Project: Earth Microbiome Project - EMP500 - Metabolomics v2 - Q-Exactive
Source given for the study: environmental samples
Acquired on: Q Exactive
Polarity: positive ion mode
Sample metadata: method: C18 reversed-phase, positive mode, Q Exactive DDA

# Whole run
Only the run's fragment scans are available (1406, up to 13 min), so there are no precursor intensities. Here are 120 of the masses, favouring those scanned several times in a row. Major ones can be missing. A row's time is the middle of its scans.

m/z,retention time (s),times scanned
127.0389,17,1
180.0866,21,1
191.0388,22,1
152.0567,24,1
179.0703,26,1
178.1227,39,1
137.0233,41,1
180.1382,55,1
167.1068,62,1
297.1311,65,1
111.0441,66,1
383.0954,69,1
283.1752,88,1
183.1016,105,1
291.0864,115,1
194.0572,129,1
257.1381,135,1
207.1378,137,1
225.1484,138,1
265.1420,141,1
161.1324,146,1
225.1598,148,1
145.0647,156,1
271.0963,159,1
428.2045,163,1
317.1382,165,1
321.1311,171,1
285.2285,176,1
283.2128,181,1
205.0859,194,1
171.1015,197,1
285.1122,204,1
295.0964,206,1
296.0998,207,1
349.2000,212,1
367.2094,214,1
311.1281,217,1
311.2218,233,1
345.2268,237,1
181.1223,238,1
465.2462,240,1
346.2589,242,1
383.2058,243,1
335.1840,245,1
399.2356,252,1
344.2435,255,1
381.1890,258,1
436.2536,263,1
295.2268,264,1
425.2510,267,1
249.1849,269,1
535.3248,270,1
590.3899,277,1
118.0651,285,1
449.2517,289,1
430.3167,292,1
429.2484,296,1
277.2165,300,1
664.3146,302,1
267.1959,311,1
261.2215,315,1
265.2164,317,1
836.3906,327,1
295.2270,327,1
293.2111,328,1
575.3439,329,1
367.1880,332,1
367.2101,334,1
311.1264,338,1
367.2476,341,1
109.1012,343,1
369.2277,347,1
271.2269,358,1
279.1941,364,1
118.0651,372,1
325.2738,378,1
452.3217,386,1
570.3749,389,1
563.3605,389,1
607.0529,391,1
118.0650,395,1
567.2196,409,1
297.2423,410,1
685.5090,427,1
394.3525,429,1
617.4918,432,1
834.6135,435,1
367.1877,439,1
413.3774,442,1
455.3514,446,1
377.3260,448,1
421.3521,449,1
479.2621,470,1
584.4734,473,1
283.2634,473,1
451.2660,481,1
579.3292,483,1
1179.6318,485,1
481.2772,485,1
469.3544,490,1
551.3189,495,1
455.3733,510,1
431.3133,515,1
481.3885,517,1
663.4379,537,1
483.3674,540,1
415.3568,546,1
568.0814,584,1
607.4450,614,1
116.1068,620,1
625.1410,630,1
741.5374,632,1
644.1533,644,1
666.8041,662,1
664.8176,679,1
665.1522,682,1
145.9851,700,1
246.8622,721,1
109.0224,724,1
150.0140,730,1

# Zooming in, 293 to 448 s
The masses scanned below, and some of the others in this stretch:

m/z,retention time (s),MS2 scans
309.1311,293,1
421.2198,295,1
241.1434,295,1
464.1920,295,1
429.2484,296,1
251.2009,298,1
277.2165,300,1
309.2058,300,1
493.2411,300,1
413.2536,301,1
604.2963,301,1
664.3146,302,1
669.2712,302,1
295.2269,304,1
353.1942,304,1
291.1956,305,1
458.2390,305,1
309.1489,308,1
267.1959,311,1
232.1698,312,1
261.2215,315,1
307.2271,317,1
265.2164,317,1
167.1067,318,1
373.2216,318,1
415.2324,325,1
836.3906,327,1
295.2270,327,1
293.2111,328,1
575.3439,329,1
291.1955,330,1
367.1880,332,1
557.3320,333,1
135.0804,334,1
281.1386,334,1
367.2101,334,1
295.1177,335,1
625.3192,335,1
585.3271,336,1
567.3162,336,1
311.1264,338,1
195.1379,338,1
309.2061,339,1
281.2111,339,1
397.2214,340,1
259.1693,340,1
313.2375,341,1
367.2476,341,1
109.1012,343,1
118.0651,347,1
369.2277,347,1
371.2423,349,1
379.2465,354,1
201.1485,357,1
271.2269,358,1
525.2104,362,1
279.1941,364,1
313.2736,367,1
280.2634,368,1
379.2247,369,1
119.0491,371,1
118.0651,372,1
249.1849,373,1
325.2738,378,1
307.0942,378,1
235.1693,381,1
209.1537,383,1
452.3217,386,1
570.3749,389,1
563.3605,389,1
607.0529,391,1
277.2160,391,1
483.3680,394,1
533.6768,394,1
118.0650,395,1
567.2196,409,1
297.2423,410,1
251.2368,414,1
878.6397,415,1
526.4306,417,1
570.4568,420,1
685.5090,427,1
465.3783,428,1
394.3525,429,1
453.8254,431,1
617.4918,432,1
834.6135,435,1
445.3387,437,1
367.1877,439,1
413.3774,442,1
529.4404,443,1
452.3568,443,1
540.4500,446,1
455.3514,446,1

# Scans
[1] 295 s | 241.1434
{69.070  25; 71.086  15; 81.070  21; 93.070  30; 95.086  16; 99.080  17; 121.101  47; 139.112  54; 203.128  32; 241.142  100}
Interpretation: The ion is C13H21O4+. Confidence 0.99.
Peak assignments:
  69.070 = C5H9+
  71.086 = C5H11+
  81.070 = C6H9+
  93.070 = C7H9+
  95.086 = C7H11+
  99.080 = C6H11O+
  121.101 = C9H13+
  139.112 = C9H15O+
  203.128 = C10H19O4+
  241.142 = C13H21O4+ (precursor)

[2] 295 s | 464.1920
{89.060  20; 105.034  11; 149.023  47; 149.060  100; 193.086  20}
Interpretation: Ion C23H30NO9+, likely [M+NH4]+ of C23H26O9; structure open. Confidence 0.99. Likely class: Benzene and substituted derivatives.
Possible structures for C23H26O9 [M+NH4]+ (probability):
  O=C(OCCOCCOC(=O)c1ccccc1C(=O)OCCOCCO)c1ccccc1 (in silico) (0.23)
  not listed (0.77)
Peak assignments:
  89.060 = C4H9O2+
  105.034 = C7H5O+
  149.023 = C8H5O3+
  149.060 = C9H9O2+
  193.086 = C11H13O3+

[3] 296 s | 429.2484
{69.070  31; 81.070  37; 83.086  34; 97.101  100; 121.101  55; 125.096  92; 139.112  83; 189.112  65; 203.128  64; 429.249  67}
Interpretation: The ion is C22H37O8+. Confidence 0.98.
Peak assignments:
  69.070 = C5H9+
  81.070 = C6H9+
  83.086 = C6H11+
  97.101 = C7H13+
  121.101 = C9H13+
  125.096 = C8H13O+
  139.112 = C9H15O+
  189.112 = C9H17O4+
  203.128 = C10H19O4+
  429.249 = C22H37O8+ (precursor)

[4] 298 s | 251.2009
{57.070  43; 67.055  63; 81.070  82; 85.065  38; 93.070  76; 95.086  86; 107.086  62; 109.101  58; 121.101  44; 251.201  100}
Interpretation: The ion is C16H27O2+. Confidence 1.00. Likely class: Fatty Acyls.
Peak assignments:
  57.070 = C4H9+
  67.055 = C5H7+
  81.070 = C6H9+
  85.065 = C5H9O+
  93.070 = C7H9+
  95.086 = C7H11+
  107.086 = C8H11+
  109.101 = C8H13+
  121.101 = C9H13+
  251.201 = C16H27O2+ (precursor)

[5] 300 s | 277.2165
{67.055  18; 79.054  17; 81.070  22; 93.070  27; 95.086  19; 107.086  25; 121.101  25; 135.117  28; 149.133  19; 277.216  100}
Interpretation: The ion is C18H29O2+. Confidence 1.00.
Peak assignments:
  67.055 = C5H7+
  79.054 = C6H7+
  81.070 = C6H9+
  93.070 = C7H9+
  95.086 = C7H11+
  107.086 = C8H11+
  121.101 = C9H13+
  135.117 = C10H15+
  149.133 = C11H17+
  277.216 = C18H29O2+ (precursor)

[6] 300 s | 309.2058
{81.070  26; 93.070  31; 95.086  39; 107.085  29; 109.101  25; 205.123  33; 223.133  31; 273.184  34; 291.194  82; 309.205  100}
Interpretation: The ion is C18H29O4+. Confidence 0.98.
Peak assignments:
  81.070 = C6H9+
  93.070 = C7H9+
  95.086 = C7H11+
  107.085 = C8H11+
  109.101 = C8H13+
  205.123 = C13H17O2+
  223.133 = C13H19O3+
  291.194 = C18H27O3+
  309.205 = C18H29O4+ (precursor)

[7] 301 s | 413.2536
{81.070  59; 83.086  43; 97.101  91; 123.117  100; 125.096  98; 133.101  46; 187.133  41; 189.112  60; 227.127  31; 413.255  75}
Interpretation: Ion formula probably C22H37O7+. Confidence 0.56.
Peak assignments:
  81.070 = C6H9+
  83.086 = C6H11+
  97.101 = C7H13+
  123.117 = C9H15+
  125.096 = C8H13O+
  133.101 = C10H13+
  187.133 = C10H19O3+
  189.112 = C9H17O4+
  227.127 = C12H19O4+
  413.255 = C22H37O7+ (precursor)

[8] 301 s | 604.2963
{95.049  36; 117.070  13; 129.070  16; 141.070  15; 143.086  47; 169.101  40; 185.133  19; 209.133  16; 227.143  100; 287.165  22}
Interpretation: Ion C28H46NO13+, likely [M+NH4]+ of C28H42O13; structure open. Confidence 0.99.
Peak assignments:
  95.049 = C6H7O+
  117.070 = C9H9+
  129.070 = C10H9+
  141.070 = C11H9+
  143.086 = C11H11+
  169.101 = C13H13+
  185.133 = C14H17+
  209.133 = C16H17+
  227.143 = C16H19O+
  287.165 = C18H23O3+

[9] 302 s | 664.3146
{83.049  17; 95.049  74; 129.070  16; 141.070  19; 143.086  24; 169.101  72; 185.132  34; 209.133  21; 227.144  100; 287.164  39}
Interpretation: Ion C30H50NO15+, likely [M+NH4]+ of C30H46O15; structure open. Confidence 0.92.
Peak assignments:
  83.049 = C5H7O+
  95.049 = C6H7O+
  129.070 = C10H9+
  141.070 = C11H9+
  143.086 = C11H11+
  169.101 = C13H13+
  185.132 = C14H17+
  209.133 = C16H17+
  227.144 = C16H19O+
  287.164 = C18H23O3+

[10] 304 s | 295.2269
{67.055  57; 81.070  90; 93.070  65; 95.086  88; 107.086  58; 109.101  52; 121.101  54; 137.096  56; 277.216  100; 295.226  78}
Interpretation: The ion is C18H31O3+. Confidence 1.00.
Peak assignments:
  67.055 = C5H7+
  81.070 = C6H9+
  93.070 = C7H9+
  95.086 = C7H11+
  107.086 = C8H11+
  109.101 = C8H13+
  121.101 = C9H13+
  137.096 = C9H13O+
  277.216 = C18H29O2+
  295.226 = C18H31O3+ (precursor)

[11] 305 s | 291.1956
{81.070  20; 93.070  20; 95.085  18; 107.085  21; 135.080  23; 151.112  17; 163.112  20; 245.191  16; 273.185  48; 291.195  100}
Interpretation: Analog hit: FA 18:4 | [M+H]+ | delta +13.9793 | +O -H2. 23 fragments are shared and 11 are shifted. Likely C18H26O3, observed as [M+H]+. The formula is firmer than the structure.
Peak assignments:
  81.070 = C6H9+
  93.070 = C7H9+
  95.085 = C7H11+
  107.085 = C8H11+
  135.080 = C9H11O+
  151.112 = C10H15O+
  163.112 = C11H15O+
  273.185 = C18H25O2+
  291.195 = C18H27O3+ (precursor)

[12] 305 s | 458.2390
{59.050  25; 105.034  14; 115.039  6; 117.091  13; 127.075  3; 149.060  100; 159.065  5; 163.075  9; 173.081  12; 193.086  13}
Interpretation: Ion C22H36NO9+, likely [M+NH4]+ of C22H32O9; structure open. Confidence 0.95. Likely class: Benzene and substituted derivatives.
Peak assignments:
  59.050 = C3H7O+
  105.034 = C7H5O+
  115.039 = C5H7O3+
  117.091 = C6H13O2+
  149.060 = C9H9O2+
  159.065 = C7H11O4+
  163.075 = C10H11O2+
  173.081 = C8H13O4+
  193.086 = C11H13O3+

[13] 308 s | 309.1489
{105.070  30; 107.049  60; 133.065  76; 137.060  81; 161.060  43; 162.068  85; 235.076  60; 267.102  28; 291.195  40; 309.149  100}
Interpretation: The ion is C20H21O3+. Confidence 0.98.
Peak assignments:
  105.070 = C8H9+
  107.049 = C7H7O+
  133.065 = C9H9O+
  137.060 = C8H9O2+
  161.060 = C10H9O2+
  162.068 = C10H10O2+•
  235.076 = C16H11O2+
  267.102 = C17H15O3+
  309.149 = C20H21O3+ (precursor)

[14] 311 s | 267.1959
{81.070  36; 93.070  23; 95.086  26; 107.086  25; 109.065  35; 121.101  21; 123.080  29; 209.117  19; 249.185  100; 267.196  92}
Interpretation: The ion is C16H27O3+. Confidence 1.00.
Peak assignments:
  81.070 = C6H9+
  93.070 = C7H9+
  95.086 = C7H11+
  107.086 = C8H11+
  109.065 = C7H9O+
  121.101 = C9H13+
  123.080 = C8H11O+
  209.117 = C12H17O3+
  249.185 = C16H25O2+
  267.196 = C16H27O3+ (precursor)

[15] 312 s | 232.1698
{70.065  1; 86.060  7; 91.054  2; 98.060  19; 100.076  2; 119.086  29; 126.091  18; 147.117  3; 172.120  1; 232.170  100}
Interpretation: The ion is C15H22NO+. Confidence 1.00. Likely class: Benzene and substituted derivatives.
Peak assignments:
  86.060 = C4H8NO+
  91.054 = C7H7+
  98.060 = C5H8NO+
  100.076 = C5H10NO+
  119.086 = C9H11+
  126.091 = C7H12NO+
  147.117 = C11H15+
  232.170 = C15H22NO+ (precursor)

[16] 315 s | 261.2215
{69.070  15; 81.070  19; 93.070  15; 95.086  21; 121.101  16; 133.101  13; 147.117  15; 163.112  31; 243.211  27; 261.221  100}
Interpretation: The ion is C18H29O+. Confidence 1.00.
Peak assignments:
  69.070 = C5H9+
  81.070 = C6H9+
  93.070 = C7H9+
  95.086 = C7H11+
  121.101 = C9H13+
  133.101 = C10H13+
  147.117 = C11H15+
  163.112 = C11H15O+
  243.211 = C18H27+
  261.221 = C18H29O+ (precursor)

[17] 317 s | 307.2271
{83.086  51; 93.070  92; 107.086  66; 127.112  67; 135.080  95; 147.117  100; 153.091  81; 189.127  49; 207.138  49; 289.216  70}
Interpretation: The ion is C19H31O3+. Confidence 1.00.
Peak assignments:
  83.086 = C6H11+
  93.070 = C7H9+
  107.086 = C8H11+
  127.112 = C8H15O+
  135.080 = C9H11O+
  147.117 = C11H15+
  153.091 = C9H13O2+
  189.127 = C13H17O+
  207.138 = C13H19O2+
  289.216 = C19H29O2+

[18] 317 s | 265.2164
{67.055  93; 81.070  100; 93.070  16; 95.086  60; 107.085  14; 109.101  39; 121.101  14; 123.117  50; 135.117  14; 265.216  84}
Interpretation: The ion is C17H29O2+. Confidence 1.00.
Peak assignments:
  67.055 = C5H7+
  81.070 = C6H9+
  93.070 = C7H9+
  95.086 = C7H11+
  107.085 = C8H11+
  109.101 = C8H13+
  121.101 = C9H13+
  123.117 = C9H15+
  135.117 = C10H15+
  265.216 = C17H29O2+ (precursor)

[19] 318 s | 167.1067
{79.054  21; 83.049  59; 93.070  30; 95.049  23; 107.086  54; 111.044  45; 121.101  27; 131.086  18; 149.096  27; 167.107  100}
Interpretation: The ion is C10H15O2+. Confidence 1.00.
Peak assignments:
  79.054 = C6H7+
  83.049 = C5H7O+
  93.070 = C7H9+
  95.049 = C6H7O+
  107.086 = C8H11+
  111.044 = C6H7O2+
  121.101 = C9H13+
  131.086 = C10H11+
  149.096 = C10H13O+
  167.107 = C10H15O2+ (precursor)

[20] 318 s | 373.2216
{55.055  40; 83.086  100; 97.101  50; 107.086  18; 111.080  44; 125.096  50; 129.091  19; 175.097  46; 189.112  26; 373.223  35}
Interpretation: Ion formula probably C19H33O7+. Confidence 0.88.
Peak assignments:
  55.055 = C4H7+
  83.086 = C6H11+
  97.101 = C7H13+
  107.086 = C8H11+
  111.080 = C7H11O+
  125.096 = C8H13O+
  129.091 = C7H13O2+
  175.097 = C8H15O4+
  189.112 = C9H17O4+
  373.223 = C19H33O7+ (precursor)

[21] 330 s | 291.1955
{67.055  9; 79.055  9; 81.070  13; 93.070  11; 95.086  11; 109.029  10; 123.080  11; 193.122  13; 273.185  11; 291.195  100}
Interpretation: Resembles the [M+H]+ spectrum of FA 18:4 (m/z 277.2162); the precursor differs by +O -H2. (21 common, 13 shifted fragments) That gives C18H26O3 ([M+H]+). Probably CH2 oxidized to a carbonyl; the site is not known. The formula is firmer than the structure.
Peak assignments:
  67.055 = C5H7+
  79.055 = C6H7+
  81.070 = C6H9+
  93.070 = C7H9+
  95.086 = C7H11+
  109.029 = C6H5O2+
  123.080 = C8H11O+
  193.122 = C12H17O2+
  273.185 = C18H25O2+
  291.195 = C18H27O3+ (precursor)

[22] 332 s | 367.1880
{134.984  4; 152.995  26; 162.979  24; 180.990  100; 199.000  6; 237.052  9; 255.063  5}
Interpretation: Ion C16H32O7P+, likely [M+H]+ of C16H31O7P; structure open. Confidence 0.93. Likely class: Organic phosphonic acids and derivatives.
Possible structures for C16H31O7P [M+H]+ (probability):
  CCCCOC(=O)CC(C(=O)O)P(=O)(OCCCC)OCCCC (in silico) (0.07)
  CCCCOC(=O)CC(C(=O)OCCCC)P(=O)(OCC)OCC (in silico) (0.05)
  not listed (0.88)
Peak assignments:
  134.984 = C3H4O4P+
  152.995 = C3H6O5P+
  162.979 = C4H4O5P+
  180.990 = C4H6O6P+
  199.000 = C4H8O7P+
  237.052 = C8H14O6P+
  255.063 = C8H16O7P+

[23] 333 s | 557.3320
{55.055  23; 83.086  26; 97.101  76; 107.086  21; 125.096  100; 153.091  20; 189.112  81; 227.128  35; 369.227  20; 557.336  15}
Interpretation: The ion is C29H49O10+. Confidence 0.91.
Peak assignments:
  55.055 = C4H7+
  83.086 = C6H11+
  97.101 = C7H13+
  107.086 = C8H11+
  125.096 = C8H13O+
  153.091 = C9H13O2+
  189.112 = C9H17O4+
  227.128 = C12H19O4+
  369.227 = C20H33O6+
  557.336 = C29H49O10+ (precursor)

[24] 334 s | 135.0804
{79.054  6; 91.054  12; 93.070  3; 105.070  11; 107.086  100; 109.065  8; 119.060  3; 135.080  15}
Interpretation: The ion is C9H11O+. Confidence 1.00. Likely class: Benzene and substituted derivatives.
Peak assignments:
  79.054 = C6H7+
  91.054 = C7H7+
  105.070 = C8H9+
  107.086 = C8H11+
  109.065 = C7H9O+
  135.080 = C9H11O+ (precursor)

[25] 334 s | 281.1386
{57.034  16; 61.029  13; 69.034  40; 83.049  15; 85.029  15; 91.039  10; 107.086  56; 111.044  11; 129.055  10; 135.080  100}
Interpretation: The ion is C15H21O5+. Confidence 1.00.
Possible structures for C15H22O6 [M+H-H2O]+ (probability):
  Cc1ccc(C2OC(CO)C(O)C(C(O)CO)O2)cc1C (0.27)
  Cc1ccc(C2OCC(O)C(C(O)C(O)CO)O2)cc1C (0.09)
  Cc1ccc(C2OCC(O)C(C(O)C(O)CO)O2)c(C)c1 (0.07)
  not listed (0.57)
Peak assignments:
  57.034 = C3H5O+
  61.029 = C2H5O2+
  69.034 = C4H5O+
  83.049 = C5H7O+
  85.029 = C4H5O2+
  91.039 = C3H7O3+
  107.086 = C8H11+
  111.044 = C6H7O2+
  129.055 = C6H9O3+
  135.080 = C9H11O+

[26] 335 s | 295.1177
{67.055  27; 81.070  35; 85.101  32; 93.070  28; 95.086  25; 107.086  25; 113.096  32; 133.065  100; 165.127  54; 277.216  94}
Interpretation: The ion is C15H19O6+. Confidence 0.95.
Peak assignments:
  67.055 = C5H7+
  81.070 = C6H9+
  85.101 = C6H13+
  93.070 = C7H9+
  95.086 = C7H11+
  107.086 = C8H11+
  113.096 = C7H13O+
  133.065 = C9H9O+
  165.127 = C11H17O+

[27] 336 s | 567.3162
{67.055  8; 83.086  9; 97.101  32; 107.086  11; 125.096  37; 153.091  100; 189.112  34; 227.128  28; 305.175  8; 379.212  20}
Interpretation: Ion formula probably C30H47O10+. Another ion of the same compound would help confirm this. Confidence 0.86.
Peak assignments:
  67.055 = C5H7+
  83.086 = C6H11+
  97.101 = C7H13+
  107.086 = C8H11+
  125.096 = C8H13O+
  153.091 = C9H13O2+
  189.112 = C9H17O4+
  227.128 = C12H19O4+
  305.175 = C18H25O4+
  379.212 = C21H31O6+

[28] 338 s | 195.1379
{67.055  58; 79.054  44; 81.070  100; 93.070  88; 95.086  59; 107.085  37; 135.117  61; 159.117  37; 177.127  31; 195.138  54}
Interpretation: The ion is C12H19O2+. Confidence 1.00.
Peak assignments:
  67.055 = C5H7+
  79.054 = C6H7+
  81.070 = C6H9+
  93.070 = C7H9+
  95.086 = C7H11+
  107.085 = C8H11+
  135.117 = C10H15+
  159.117 = C12H15+
  177.127 = C12H17O+
  195.138 = C12H19O2+ (precursor)

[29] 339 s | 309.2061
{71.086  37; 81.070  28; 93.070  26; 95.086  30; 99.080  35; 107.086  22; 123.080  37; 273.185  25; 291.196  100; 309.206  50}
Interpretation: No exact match. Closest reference: FA 18:2;O3 ([M+H-2H2O]+ 293.2111), shifted by +15.9949 (+O). (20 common, 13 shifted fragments) That gives C18H29O4+. Most simply an extra oxygen (hydroxylated or oxidized form), position undetermined. The scaffold is a hypothesis.
Peak assignments:
  81.070 = C6H9+
  93.070 = C7H9+
  95.086 = C7H11+
  99.080 = C6H11O+
  107.086 = C8H11+
  123.080 = C8H11O+
  273.185 = C18H25O2+
  291.196 = C18H27O3+
  309.206 = C18H29O4+ (precursor)

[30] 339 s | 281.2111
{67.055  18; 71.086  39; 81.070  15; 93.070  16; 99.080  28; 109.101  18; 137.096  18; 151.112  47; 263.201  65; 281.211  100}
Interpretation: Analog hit: FA 18:2;O3 | [M+H-2H2O]+ | delta -12.0000 | -C. 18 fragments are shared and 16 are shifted. Ion formula C17H29O3+. The scaffold is a hypothesis.
Peak assignments:
  67.055 = C5H7+
  71.086 = C5H11+
  81.070 = C6H9+
  93.070 = C7H9+
  109.101 = C8H13+
  137.096 = C9H13O+
  151.112 = C10H15O+
  263.201 = C17H27O2+
  281.211 = C17H29O3+ (precursor)

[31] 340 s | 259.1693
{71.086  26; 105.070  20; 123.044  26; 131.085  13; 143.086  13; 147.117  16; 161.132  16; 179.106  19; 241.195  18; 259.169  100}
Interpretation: The ion is C17H23O2+. Confidence 0.98.
Peak assignments:
  71.086 = C5H11+
  105.070 = C8H9+
  123.044 = C7H7O2+
  131.085 = C10H11+
  143.086 = C11H11+
  147.117 = C11H15+
  161.132 = C12H17+
  179.106 = C11H15O2+
  259.169 = C17H23O2+ (precursor)

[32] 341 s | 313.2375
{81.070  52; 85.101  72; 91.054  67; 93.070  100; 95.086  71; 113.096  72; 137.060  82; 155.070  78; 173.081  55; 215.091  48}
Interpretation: Ion C18H33O4+, likely [M+H]+ of C18H32O4; structure open. Confidence 0.81.
Peak assignments:
  81.070 = C6H9+
  85.101 = C6H13+
  91.054 = C7H7+
  93.070 = C7H9+
  95.086 = C7H11+
  113.096 = C7H13O+
  137.060 = C8H9O2+
  155.070 = C8H11O3+
  173.081 = C8H13O4+

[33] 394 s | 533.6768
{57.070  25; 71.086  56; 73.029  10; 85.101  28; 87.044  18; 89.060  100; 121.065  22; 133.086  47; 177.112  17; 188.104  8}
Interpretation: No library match. No confident formula. By mass alone: 133.086 C6H13O3+, 121.065 C8H9O+, 89.060 C4H9O2+, 87.044 C4H7O2+, 85.101 C6H13+, 73.029 C3H5O2+, 71.086 C5H11+, 57.070 C4H9+.

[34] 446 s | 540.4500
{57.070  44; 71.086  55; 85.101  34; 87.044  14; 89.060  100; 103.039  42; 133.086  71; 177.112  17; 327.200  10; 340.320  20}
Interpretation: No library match. No confident formula. By mass alone: 133.086 C6H13O3+, 103.039 C4H7O3+, 89.060 C4H9O2+, 87.044 C4H7O2+, 85.101 C6H13+, 71.086 C5H11+, 57.070 C4H9+.

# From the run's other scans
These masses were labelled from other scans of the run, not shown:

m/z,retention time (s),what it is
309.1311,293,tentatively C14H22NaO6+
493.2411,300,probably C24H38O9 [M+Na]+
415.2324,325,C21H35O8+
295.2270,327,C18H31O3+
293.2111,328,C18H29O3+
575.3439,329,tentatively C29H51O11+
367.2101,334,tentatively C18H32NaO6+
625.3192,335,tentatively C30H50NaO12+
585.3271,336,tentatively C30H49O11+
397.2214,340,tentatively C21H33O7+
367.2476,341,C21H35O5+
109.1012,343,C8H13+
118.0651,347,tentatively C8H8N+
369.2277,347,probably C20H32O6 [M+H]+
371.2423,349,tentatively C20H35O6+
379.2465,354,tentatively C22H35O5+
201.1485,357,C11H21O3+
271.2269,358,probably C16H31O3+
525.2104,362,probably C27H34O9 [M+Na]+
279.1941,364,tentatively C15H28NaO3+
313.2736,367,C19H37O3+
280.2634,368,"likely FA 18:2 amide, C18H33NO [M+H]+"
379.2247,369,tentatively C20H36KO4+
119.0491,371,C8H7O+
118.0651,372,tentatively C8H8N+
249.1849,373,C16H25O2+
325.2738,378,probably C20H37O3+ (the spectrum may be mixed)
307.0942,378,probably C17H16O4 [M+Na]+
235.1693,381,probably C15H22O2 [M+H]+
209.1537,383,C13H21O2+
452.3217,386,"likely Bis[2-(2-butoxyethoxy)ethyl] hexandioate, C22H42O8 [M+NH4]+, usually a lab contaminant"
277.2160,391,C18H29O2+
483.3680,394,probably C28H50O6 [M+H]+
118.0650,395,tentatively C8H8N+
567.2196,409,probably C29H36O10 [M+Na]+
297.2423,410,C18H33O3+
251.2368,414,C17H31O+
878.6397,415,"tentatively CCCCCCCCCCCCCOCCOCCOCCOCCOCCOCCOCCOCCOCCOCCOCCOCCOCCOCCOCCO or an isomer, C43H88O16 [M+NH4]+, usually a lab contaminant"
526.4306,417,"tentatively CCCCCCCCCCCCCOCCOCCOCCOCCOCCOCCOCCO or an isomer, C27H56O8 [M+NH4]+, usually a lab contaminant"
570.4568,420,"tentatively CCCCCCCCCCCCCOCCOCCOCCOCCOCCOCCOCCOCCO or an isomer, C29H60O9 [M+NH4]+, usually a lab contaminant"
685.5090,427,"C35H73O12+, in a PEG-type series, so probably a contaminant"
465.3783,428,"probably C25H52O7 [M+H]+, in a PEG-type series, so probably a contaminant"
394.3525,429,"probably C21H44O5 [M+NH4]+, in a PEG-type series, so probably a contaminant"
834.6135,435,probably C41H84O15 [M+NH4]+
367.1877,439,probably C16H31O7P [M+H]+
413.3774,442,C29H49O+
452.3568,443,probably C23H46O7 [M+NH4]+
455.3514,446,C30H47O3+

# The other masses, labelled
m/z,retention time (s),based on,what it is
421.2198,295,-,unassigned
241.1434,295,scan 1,C13H21O4+
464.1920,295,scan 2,probably C23H26O9 [M+NH4]+
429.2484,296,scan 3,C22H37O8+
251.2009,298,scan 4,C16H27O2+
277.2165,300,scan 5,C18H29O2+
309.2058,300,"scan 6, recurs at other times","C18H29O4+ (perhaps background, or a peak's tail)"
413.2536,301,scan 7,tentatively C22H37O7+
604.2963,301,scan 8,probably C28H42O13 [M+NH4]+
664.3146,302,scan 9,probably C30H46O15 [M+NH4]+
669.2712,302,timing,probably [M+Na]+ of the molecule that gives 664.3146 (C30H46O15)
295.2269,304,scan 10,C18H31O3+
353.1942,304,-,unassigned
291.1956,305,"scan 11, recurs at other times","probably C18H26O3 [M+H]+ (perhaps background, or a peak's tail)"
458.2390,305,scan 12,probably C22H32O9 [M+NH4]+
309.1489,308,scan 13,C20H21O3+
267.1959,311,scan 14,C16H27O3+
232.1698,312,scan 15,C15H22NO+
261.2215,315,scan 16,C18H29O+
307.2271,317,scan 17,C19H31O3+
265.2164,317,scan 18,C17H29O2+
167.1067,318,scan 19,C10H15O2+
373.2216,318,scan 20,tentatively C19H33O7+
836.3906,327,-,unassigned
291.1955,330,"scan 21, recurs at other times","probably C18H26O3 [M+H]+ (perhaps background, or a peak's tail)"
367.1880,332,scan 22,probably C16H31O7P [M+H]+
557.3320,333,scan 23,C29H49O10+
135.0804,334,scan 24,C9H11O+
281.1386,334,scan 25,C15H21O5+
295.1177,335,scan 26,C15H19O6+
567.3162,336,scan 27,tentatively C30H47O10+
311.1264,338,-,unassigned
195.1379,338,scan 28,C12H19O2+
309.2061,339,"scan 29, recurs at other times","C18H29O4+ (perhaps background, or a peak's tail)"
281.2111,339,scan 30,C17H29O3+
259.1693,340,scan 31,C17H23O2+
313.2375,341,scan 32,probably C18H32O4 [M+H]+
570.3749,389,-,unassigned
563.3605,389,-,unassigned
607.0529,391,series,"probably an ethoxylated polymer, in a series with steps of C2H4O"
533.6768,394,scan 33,unassigned
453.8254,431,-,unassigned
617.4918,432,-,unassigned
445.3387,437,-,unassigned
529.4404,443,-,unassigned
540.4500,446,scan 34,unassigned

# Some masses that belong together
- At 302 s, 2 masses probably come from one molecule, C30H46O15: 664.3146 [M+NH4]+ and 669.2712 [M+Na]+.